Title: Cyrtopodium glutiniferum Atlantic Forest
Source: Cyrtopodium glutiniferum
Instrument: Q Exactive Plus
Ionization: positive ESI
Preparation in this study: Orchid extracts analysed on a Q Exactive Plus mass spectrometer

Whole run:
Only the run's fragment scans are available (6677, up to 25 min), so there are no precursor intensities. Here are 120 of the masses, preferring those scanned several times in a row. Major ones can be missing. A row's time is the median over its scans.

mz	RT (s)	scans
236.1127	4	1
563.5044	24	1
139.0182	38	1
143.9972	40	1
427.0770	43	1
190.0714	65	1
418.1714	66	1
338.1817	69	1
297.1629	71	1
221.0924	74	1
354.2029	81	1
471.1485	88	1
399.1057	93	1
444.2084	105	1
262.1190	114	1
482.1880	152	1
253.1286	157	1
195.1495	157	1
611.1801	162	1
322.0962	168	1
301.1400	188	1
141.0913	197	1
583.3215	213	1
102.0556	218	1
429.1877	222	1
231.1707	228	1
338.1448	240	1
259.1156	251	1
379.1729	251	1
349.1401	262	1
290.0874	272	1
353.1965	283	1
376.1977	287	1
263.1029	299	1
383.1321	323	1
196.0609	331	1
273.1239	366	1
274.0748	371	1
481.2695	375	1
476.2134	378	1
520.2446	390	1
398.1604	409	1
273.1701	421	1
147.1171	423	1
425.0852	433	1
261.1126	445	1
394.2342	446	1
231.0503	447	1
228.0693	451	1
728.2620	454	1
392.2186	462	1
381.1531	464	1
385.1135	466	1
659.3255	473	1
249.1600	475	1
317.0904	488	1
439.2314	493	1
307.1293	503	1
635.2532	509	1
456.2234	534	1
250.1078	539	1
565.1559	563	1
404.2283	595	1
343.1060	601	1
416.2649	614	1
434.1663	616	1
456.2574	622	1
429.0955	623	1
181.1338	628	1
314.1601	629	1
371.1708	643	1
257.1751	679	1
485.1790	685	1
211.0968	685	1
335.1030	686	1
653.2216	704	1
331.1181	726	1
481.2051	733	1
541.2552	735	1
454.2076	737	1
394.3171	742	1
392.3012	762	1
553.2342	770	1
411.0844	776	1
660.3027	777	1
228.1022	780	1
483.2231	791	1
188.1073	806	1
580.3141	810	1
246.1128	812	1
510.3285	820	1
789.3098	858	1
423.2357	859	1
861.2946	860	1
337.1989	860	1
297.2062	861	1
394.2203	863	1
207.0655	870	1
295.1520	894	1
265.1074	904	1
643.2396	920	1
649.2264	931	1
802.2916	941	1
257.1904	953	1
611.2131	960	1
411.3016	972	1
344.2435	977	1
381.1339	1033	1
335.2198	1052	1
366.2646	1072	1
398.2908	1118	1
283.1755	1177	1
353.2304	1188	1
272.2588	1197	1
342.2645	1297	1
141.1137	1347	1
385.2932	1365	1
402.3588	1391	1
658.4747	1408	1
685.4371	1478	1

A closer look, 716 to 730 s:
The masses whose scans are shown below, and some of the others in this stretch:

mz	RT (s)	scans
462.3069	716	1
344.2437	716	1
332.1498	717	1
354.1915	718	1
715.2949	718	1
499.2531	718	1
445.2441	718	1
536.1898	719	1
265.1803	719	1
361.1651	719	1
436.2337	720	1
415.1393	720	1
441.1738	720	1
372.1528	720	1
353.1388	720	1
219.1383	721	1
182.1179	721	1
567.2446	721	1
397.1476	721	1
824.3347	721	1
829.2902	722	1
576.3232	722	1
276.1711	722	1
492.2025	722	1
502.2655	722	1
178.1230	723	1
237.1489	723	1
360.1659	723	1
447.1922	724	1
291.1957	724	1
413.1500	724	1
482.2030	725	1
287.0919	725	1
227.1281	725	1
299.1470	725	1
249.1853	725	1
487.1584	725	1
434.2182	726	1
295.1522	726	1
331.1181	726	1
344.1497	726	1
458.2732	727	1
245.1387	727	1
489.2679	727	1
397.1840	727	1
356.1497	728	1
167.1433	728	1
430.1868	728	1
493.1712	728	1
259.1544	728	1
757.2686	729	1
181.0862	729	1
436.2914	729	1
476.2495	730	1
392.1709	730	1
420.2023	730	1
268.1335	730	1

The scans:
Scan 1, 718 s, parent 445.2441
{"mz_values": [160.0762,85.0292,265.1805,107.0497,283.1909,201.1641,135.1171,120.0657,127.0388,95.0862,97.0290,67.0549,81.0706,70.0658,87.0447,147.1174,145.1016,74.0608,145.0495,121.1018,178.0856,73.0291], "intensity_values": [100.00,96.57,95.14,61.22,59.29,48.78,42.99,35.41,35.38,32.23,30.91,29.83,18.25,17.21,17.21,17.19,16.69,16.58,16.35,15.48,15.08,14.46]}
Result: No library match. No confident formula. Neutral losses: C6H10O5 to 283.1909, C6H12O6 to 265.1805. Low-mass fragments fit 160.0762 C10H10NO+, 135.1171 C10H15+, 120.0657 C4H10NO3+, 107.0497 C7H7O+, 85.0292 C4H5O2+.

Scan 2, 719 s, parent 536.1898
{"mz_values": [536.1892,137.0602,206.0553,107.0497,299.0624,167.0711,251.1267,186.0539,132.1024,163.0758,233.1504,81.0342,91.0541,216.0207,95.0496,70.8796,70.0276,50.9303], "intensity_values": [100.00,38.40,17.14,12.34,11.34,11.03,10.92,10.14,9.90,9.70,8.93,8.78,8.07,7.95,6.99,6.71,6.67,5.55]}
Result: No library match. No confident formula. Low-mass fragments fit 132.1024 C6H14NO2+, 107.0497 C7H7O+, 95.0496 C6H7O+, 81.0342 C5H5O+.

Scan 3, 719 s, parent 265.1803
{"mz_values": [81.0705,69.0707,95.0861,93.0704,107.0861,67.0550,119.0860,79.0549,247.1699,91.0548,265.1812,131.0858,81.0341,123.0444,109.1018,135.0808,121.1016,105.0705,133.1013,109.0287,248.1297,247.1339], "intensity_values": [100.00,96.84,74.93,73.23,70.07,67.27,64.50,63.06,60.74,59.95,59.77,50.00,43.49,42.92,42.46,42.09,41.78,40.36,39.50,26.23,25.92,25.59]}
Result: Peaks explained: 95.0861 C7H11+, 81.0705 C6H9+, 69.0707 C5H9+. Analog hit: FA 18:3;O2 | [M+H-H2O]+ | delta -28.0313 | -C2H4. Ion formula C16H25O3+. The formula is firmer than the structure.

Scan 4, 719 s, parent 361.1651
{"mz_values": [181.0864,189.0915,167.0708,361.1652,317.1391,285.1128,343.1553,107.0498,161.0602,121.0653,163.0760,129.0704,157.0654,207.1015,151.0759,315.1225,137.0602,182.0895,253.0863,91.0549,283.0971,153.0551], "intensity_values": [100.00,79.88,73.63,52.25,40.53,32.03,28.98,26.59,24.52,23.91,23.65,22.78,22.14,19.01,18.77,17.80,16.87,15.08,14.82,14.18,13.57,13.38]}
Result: Ion formula C20H25O6+; adduct and structure open. Confidence 1.00.

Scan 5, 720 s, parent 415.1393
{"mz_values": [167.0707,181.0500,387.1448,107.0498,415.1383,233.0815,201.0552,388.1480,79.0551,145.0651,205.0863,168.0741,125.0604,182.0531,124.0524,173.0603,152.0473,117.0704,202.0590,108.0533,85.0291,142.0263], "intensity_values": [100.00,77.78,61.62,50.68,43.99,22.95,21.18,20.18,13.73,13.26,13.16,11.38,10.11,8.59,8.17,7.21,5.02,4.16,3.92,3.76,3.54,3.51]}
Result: Fragment formulas: 387.1448 C21H23O7+, 181.0500 C9H9O4+, 167.0707 C9H11O3+, 107.0498 C7H7O+. Ion formula C22H23O8+; adduct and structure open. Confidence 0.99.
Possible structures (probability): COc1cc(C=C(C=O)C(C=O)=Cc2cc(OC)c(O)c(OC)c2)cc(OC)c1O as [M+H]+ (0.19) | C=C(C(=O)c1cc(OC)c(O)c(OC)c1)C(CO)C(=O)c1cc(OC)c(O)c(OC)c1 as [M+H-H2O]+ (0.07) | COc1cc(C2OC(=O)C3C(c4cc(OC)c(O)c(OC)c4)OCC23)cc(OC)c1O as [M+H-H2O]+ (in silico) (0.04) | something else (0.70)

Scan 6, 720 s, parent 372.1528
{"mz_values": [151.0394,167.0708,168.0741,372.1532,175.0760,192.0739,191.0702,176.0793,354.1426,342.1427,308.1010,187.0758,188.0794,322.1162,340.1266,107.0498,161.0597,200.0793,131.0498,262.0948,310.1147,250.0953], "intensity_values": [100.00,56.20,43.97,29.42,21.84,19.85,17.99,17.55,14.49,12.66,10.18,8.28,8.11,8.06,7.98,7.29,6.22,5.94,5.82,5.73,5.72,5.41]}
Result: Reads as calcium adduct ion (CaC10H28N4O8+). Confidence 0.56.

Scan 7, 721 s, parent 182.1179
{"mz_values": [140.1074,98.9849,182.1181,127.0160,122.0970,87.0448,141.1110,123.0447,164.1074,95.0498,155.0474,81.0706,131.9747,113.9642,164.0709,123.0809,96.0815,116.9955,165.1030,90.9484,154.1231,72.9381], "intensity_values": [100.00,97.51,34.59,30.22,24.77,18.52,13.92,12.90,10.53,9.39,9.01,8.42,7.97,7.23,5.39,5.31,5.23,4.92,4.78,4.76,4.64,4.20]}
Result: Fragments: 140.1074 C8H14NO+, 122.0970 C8H12N+, 87.0448 C4H7O2+. Tentative composition C10H16NO2+. Confidence 0.79.

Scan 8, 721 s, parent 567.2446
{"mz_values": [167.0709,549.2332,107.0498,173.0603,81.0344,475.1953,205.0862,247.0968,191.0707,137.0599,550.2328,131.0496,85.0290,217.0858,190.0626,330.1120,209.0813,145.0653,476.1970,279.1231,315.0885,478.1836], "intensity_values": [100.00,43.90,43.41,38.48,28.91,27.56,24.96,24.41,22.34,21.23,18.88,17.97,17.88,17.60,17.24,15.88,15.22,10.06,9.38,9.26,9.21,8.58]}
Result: Fragment formulas: 173.0603 C11H9O2+, 167.0709 C9H11O3+, 107.0498 C7H7O+. Ion C28H39O12+, likely [M+H]+ of C28H38O12; structure open. Confidence 0.98. Class: Furanoid lignans.
Possible structures for C28H38O12 [M+H]+ (probability): COc1cc(C2OCC3C(c4cc(OC)c(OC(CO)CO)c(OC)c4)OCC23)cc(OC)c1OC(CO)CO (in silico) (0.12) | something else (0.88)

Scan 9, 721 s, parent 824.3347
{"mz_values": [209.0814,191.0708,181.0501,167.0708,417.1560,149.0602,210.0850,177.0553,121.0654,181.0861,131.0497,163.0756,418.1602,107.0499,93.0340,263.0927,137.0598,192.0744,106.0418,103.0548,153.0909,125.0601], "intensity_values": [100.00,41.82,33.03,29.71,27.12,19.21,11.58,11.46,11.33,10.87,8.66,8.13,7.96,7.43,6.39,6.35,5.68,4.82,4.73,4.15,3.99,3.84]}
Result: Assigned ions: 209.0814 C11H13O4+, 191.0708 C11H11O3+. Ion C39H54NO18+, likely [M+NH4]+ of C39H50O18; structure open. Confidence 0.98. Class: Lignan glycosides.

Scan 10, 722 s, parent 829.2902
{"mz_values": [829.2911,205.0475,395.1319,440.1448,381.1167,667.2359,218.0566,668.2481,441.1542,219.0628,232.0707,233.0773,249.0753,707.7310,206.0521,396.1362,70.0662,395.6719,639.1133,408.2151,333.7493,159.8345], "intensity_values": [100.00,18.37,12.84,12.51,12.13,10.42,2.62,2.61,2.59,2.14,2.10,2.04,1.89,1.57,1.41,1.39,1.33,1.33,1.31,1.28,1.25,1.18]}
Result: Appears at about the same time as scan 9, and together they fit one molecule, C39H50O18, as [M+NH4]+ there and [M+Na]+ here. That would make the ion C39H50NaO18+.

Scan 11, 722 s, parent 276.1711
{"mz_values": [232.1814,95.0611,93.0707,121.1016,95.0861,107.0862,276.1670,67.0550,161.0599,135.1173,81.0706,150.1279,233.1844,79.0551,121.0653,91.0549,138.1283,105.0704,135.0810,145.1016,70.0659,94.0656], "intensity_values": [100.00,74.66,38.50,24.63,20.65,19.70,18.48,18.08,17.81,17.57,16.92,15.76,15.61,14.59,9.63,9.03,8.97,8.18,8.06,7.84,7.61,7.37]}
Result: Ion formula C15H22N3O2+; adduct and structure open. This scan alone may not settle the call. Confidence 0.93.
Possible structures for C15H21N3O2 [M+H]+ (probability): CCCCCc1cccn1C(Cc1cnc[nH]1)C(=O)O (in silico) (0.10) | something else (0.90)

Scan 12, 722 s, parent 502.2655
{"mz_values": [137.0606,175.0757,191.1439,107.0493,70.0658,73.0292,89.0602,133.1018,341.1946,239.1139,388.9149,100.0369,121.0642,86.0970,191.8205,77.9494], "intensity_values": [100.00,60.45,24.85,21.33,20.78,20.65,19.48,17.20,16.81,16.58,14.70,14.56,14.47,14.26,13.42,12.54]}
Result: Tentative composition C24H40NO10+. This scan alone may not settle the call. Confidence 0.81.

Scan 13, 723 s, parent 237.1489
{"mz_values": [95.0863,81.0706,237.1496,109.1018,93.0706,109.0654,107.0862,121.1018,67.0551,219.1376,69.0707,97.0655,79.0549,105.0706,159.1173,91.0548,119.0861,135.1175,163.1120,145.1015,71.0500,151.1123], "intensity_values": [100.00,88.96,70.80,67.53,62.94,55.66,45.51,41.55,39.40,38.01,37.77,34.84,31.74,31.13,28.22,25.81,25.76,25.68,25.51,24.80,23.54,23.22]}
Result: Assigned ions: 109.1018 C8H13+, 95.0863 C7H11+, 81.0706 C6H9+. Ion formula C14H21O3+; adduct and structure open. Confidence 0.99.

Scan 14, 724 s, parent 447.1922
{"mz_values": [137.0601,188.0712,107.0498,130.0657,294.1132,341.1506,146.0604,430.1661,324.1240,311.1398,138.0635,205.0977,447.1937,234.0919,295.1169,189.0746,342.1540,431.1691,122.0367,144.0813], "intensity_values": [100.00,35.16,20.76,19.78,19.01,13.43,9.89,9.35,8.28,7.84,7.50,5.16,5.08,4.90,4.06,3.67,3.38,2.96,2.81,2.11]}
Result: Ion C26H27N2O5+, likely [M+H]+ of C26H26N2O5; structure open. Confidence 1.00.

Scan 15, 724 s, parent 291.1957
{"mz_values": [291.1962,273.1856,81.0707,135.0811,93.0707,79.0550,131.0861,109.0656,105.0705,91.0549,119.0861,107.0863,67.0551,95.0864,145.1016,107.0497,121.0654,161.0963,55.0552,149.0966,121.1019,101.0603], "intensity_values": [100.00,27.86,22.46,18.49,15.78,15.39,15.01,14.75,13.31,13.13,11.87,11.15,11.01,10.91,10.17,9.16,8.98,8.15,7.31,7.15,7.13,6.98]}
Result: Fragments: 273.1856 C18H25O2+, 135.0811 C9H11O+, 93.0707 C7H9+, 81.0707 C6H9+. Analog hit: FA 18:3;O2 | [M+H-H2O]+ | delta -2.0157 | -H2. That gives C18H27O3+. The formula is firmer than the structure.

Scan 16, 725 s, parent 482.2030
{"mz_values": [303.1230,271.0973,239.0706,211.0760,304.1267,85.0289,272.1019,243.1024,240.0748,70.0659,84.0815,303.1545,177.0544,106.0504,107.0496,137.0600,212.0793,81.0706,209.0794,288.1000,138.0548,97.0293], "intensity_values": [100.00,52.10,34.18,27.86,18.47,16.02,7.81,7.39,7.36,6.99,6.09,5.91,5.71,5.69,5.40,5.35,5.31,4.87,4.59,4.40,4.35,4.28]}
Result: Fragment formulas: 271.0973 C16H15O4+, 239.0706 C15H11O3+. Ion C23H32NO10+, likely [M+NH4]+ of C23H28O10; structure open. Confidence 0.92.

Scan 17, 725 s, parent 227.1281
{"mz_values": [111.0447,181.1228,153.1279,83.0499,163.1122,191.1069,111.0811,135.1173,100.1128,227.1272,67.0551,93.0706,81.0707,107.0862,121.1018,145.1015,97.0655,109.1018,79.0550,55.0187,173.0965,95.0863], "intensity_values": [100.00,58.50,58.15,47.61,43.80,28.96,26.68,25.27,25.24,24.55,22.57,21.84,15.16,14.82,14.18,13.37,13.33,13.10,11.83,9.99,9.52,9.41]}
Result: Fragments: 191.1069 C12H15O2+, 181.1228 C11H17O2+, 163.1122 C11H15O+, 153.1279 C10H17O+, 111.0447 C6H7O2+, 83.0499 C5H7O+. Ion formula C12H19O4+; adduct and structure open. Confidence 1.00.

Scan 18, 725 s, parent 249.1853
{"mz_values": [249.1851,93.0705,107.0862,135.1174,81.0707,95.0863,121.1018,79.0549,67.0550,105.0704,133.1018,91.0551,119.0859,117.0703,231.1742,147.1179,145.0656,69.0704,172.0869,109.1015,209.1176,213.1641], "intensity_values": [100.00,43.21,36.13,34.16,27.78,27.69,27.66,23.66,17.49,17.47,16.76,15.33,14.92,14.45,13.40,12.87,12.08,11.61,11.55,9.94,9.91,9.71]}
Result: Assigned product ions: 135.1174 C10H15+, 107.0862 C8H11+, 93.0705 C7H9+. Ion formula C16H25O2+; adduct and structure open. Confidence 1.00.

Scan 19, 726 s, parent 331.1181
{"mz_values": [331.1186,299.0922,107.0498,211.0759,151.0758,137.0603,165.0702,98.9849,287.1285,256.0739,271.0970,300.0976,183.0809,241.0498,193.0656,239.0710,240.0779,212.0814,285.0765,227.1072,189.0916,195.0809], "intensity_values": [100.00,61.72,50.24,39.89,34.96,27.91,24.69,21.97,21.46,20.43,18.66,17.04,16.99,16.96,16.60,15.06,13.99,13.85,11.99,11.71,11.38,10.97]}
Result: Fragment formulas: 299.0922 C17H15O5+, 211.0759 C14H11O2+, 165.0702 C13H9+, 151.0758 C9H11O2+, 137.0603 C8H9O2+, 107.0498 C7H7O+. Tentative composition C18H19O6+. Confidence 0.79.

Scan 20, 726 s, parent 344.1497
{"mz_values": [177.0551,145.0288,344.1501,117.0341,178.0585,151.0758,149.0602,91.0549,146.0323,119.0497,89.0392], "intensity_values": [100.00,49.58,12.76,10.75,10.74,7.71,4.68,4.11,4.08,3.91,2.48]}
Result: Fragments: 177.0551 C10H9O3+, 151.0758 C9H11O2+, 145.0288 C9H5O2+, 117.0341 C8H5O+. [M+H]+ of n-feruloyl-3-methoxytyramine (C19H21NO5); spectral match. COc1cc(C=CC(O)=NCCc2ccc(O)c(OC)c2)ccc1O. (Phenylpropanoids and polyketides > Cinnamic acids and derivatives)

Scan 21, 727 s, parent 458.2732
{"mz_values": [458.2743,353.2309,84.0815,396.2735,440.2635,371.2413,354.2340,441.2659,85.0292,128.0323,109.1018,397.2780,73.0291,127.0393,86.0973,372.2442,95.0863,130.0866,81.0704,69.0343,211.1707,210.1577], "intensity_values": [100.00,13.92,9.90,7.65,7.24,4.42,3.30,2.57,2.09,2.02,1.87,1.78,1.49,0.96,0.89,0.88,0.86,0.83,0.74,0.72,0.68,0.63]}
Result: Peaks explained: 440.2635 C21H39NNaO7+, 396.2735 C20H39NNaO5+, 353.2309 C18H34NaO5+, 84.0815 C5H10N+. Ion C21H41NNaO8+, likely [M+Na]+ of C21H41NO8; structure open. Confidence 0.94.

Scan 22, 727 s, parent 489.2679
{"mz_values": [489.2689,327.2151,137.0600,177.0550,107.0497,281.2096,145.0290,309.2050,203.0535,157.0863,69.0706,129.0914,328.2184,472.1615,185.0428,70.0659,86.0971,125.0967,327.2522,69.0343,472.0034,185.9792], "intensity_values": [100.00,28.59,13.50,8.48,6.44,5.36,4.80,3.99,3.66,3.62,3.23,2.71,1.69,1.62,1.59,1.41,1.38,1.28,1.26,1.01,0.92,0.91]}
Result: Assigned product ions: 327.2151 C16H32NaO5+, 137.0600 C8H9O2+. Ion C22H42NaO10+, likely [M+Na]+ of C22H42O10; structure open. Confidence 0.98.

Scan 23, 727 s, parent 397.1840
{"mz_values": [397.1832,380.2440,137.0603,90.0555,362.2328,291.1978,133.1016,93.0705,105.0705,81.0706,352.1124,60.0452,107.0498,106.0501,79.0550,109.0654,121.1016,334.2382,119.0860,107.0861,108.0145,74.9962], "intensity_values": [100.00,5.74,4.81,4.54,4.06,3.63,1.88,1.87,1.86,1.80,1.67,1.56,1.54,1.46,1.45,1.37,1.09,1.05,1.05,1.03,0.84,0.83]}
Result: Ion formula C18H30NaO8+; adduct and structure open. This scan alone may not settle the call.

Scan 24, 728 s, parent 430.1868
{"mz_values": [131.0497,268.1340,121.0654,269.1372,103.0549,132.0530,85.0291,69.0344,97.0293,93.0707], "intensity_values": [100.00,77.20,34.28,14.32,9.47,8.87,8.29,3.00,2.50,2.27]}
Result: Peaks explained: 268.1340 C17H18NO2+, 131.0497 C9H7O+, 121.0654 C8H9O+, 103.0549 C8H7+, 85.0291 C4H5O2+. Ion C23H28NO7+, likely [M+H]+ of C23H27NO7; structure open. Confidence 0.99. Class: Organooxygen compounds.
Possible structures for C23H27NO7 [M+H]+ (probability): O=C(C=Cc1ccccc1)NCCc1ccc(OC2OC(CO)C(O)C(O)C2O)cc1 (in silico) (0.19) | something else (0.81)

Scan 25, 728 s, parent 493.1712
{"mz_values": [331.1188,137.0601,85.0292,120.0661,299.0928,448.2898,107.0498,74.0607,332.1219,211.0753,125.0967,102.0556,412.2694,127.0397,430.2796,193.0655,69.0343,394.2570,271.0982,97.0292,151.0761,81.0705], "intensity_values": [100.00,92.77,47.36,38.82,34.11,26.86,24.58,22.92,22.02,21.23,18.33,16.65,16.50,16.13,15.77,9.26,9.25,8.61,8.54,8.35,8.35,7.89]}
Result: Tentative composition C24H29O11+. Confidence 0.79.

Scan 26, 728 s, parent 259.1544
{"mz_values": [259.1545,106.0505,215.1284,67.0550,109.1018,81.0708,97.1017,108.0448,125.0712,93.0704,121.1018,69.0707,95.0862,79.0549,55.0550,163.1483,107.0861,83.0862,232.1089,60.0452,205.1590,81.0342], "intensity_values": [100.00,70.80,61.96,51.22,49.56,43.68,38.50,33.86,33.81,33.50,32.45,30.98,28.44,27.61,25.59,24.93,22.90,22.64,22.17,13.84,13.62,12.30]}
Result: Fragments: 215.1284 C11H19O4+, 109.1018 C8H13+, 81.0708 C6H9+, 67.0550 C5H7+. Ion formula C13H23O5+; adduct and structure open. Confidence 0.98.

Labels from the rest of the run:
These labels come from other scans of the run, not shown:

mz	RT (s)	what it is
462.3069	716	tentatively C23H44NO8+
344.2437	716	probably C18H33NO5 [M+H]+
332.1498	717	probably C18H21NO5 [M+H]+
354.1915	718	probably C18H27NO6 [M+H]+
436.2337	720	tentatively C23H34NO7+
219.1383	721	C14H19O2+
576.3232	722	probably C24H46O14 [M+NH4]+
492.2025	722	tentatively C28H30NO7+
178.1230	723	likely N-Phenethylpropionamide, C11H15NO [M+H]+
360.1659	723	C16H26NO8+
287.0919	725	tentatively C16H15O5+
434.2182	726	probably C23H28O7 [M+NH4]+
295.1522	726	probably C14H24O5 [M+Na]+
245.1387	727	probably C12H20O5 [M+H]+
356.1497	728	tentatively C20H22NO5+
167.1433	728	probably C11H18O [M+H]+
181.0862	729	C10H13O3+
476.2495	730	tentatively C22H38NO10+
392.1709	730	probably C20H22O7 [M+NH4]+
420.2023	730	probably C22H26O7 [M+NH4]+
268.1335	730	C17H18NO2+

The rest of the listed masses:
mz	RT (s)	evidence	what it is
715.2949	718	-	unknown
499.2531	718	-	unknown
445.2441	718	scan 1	unknown
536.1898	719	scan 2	unknown
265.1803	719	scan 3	C16H25O3+
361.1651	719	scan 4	C20H25O6+
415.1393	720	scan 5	C22H23O8+
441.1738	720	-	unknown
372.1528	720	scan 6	probably a calcium adduct ion
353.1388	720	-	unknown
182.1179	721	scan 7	tentatively C10H16NO2+
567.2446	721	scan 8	probably C28H38O12 [M+H]+
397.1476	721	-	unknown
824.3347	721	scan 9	probably C39H50O18 [M+NH4]+
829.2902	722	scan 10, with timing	probably [M+Na]+ of the molecule that gives 824.3347 (C39H50O18)
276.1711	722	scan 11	probably C15H22N3O2+
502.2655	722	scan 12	tentatively C24H40NO10+
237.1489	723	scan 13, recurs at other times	C14H21O3+ (perhaps background, or a peak's tail)
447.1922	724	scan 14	probably C26H26N2O5 [M+H]+
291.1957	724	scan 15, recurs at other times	C18H27O3+ (perhaps background, or a peak's tail)
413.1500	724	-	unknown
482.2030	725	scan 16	probably C23H28O10 [M+NH4]+
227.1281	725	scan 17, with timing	probably [M+H-H2O]+ of the molecule that gives 245.1387 (C12H20O5)
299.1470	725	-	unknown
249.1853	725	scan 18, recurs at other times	C16H25O2+ (perhaps background, or a peak's tail)
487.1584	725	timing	probably [M+Na]+ of the molecule that gives 482.2030 (C23H28O10)
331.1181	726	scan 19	tentatively C18H19O6+
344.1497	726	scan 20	putatively n-feruloyl-3-methoxytyramine, C19H21NO5 [M+H]+
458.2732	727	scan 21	probably C21H41NO8 [M+Na]+
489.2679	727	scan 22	probably C22H42O10 [M+Na]+
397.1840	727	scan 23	probably C18H30NaO8+
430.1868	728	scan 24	probably C23H27NO7 [M+H]+
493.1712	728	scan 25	tentatively C24H29O11+
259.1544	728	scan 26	C13H23O5+
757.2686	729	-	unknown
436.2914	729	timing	probably [M+H]+ of the molecule that gives 458.2732 (C21H41NO8)

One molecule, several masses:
- At 721 s, 2 masses probably come from one molecule, C39H50O18: 824.3347 [M+NH4]+ and 829.2902 [M+Na]+.
- At 725 s, 2 masses probably come from one molecule, C23H28O10: 482.2030 [M+NH4]+ and 487.1584 [M+Na]+.
- At 727 s, 2 masses probably come from one molecule, C21H41NO8: 458.2732 [M+Na]+ and 436.2914 [M+H]+.
- At 727 s, 2 masses probably come from one molecule, C12H20O5: 245.1387 [M+H]+ and 227.1281 [M+H-H2O]+.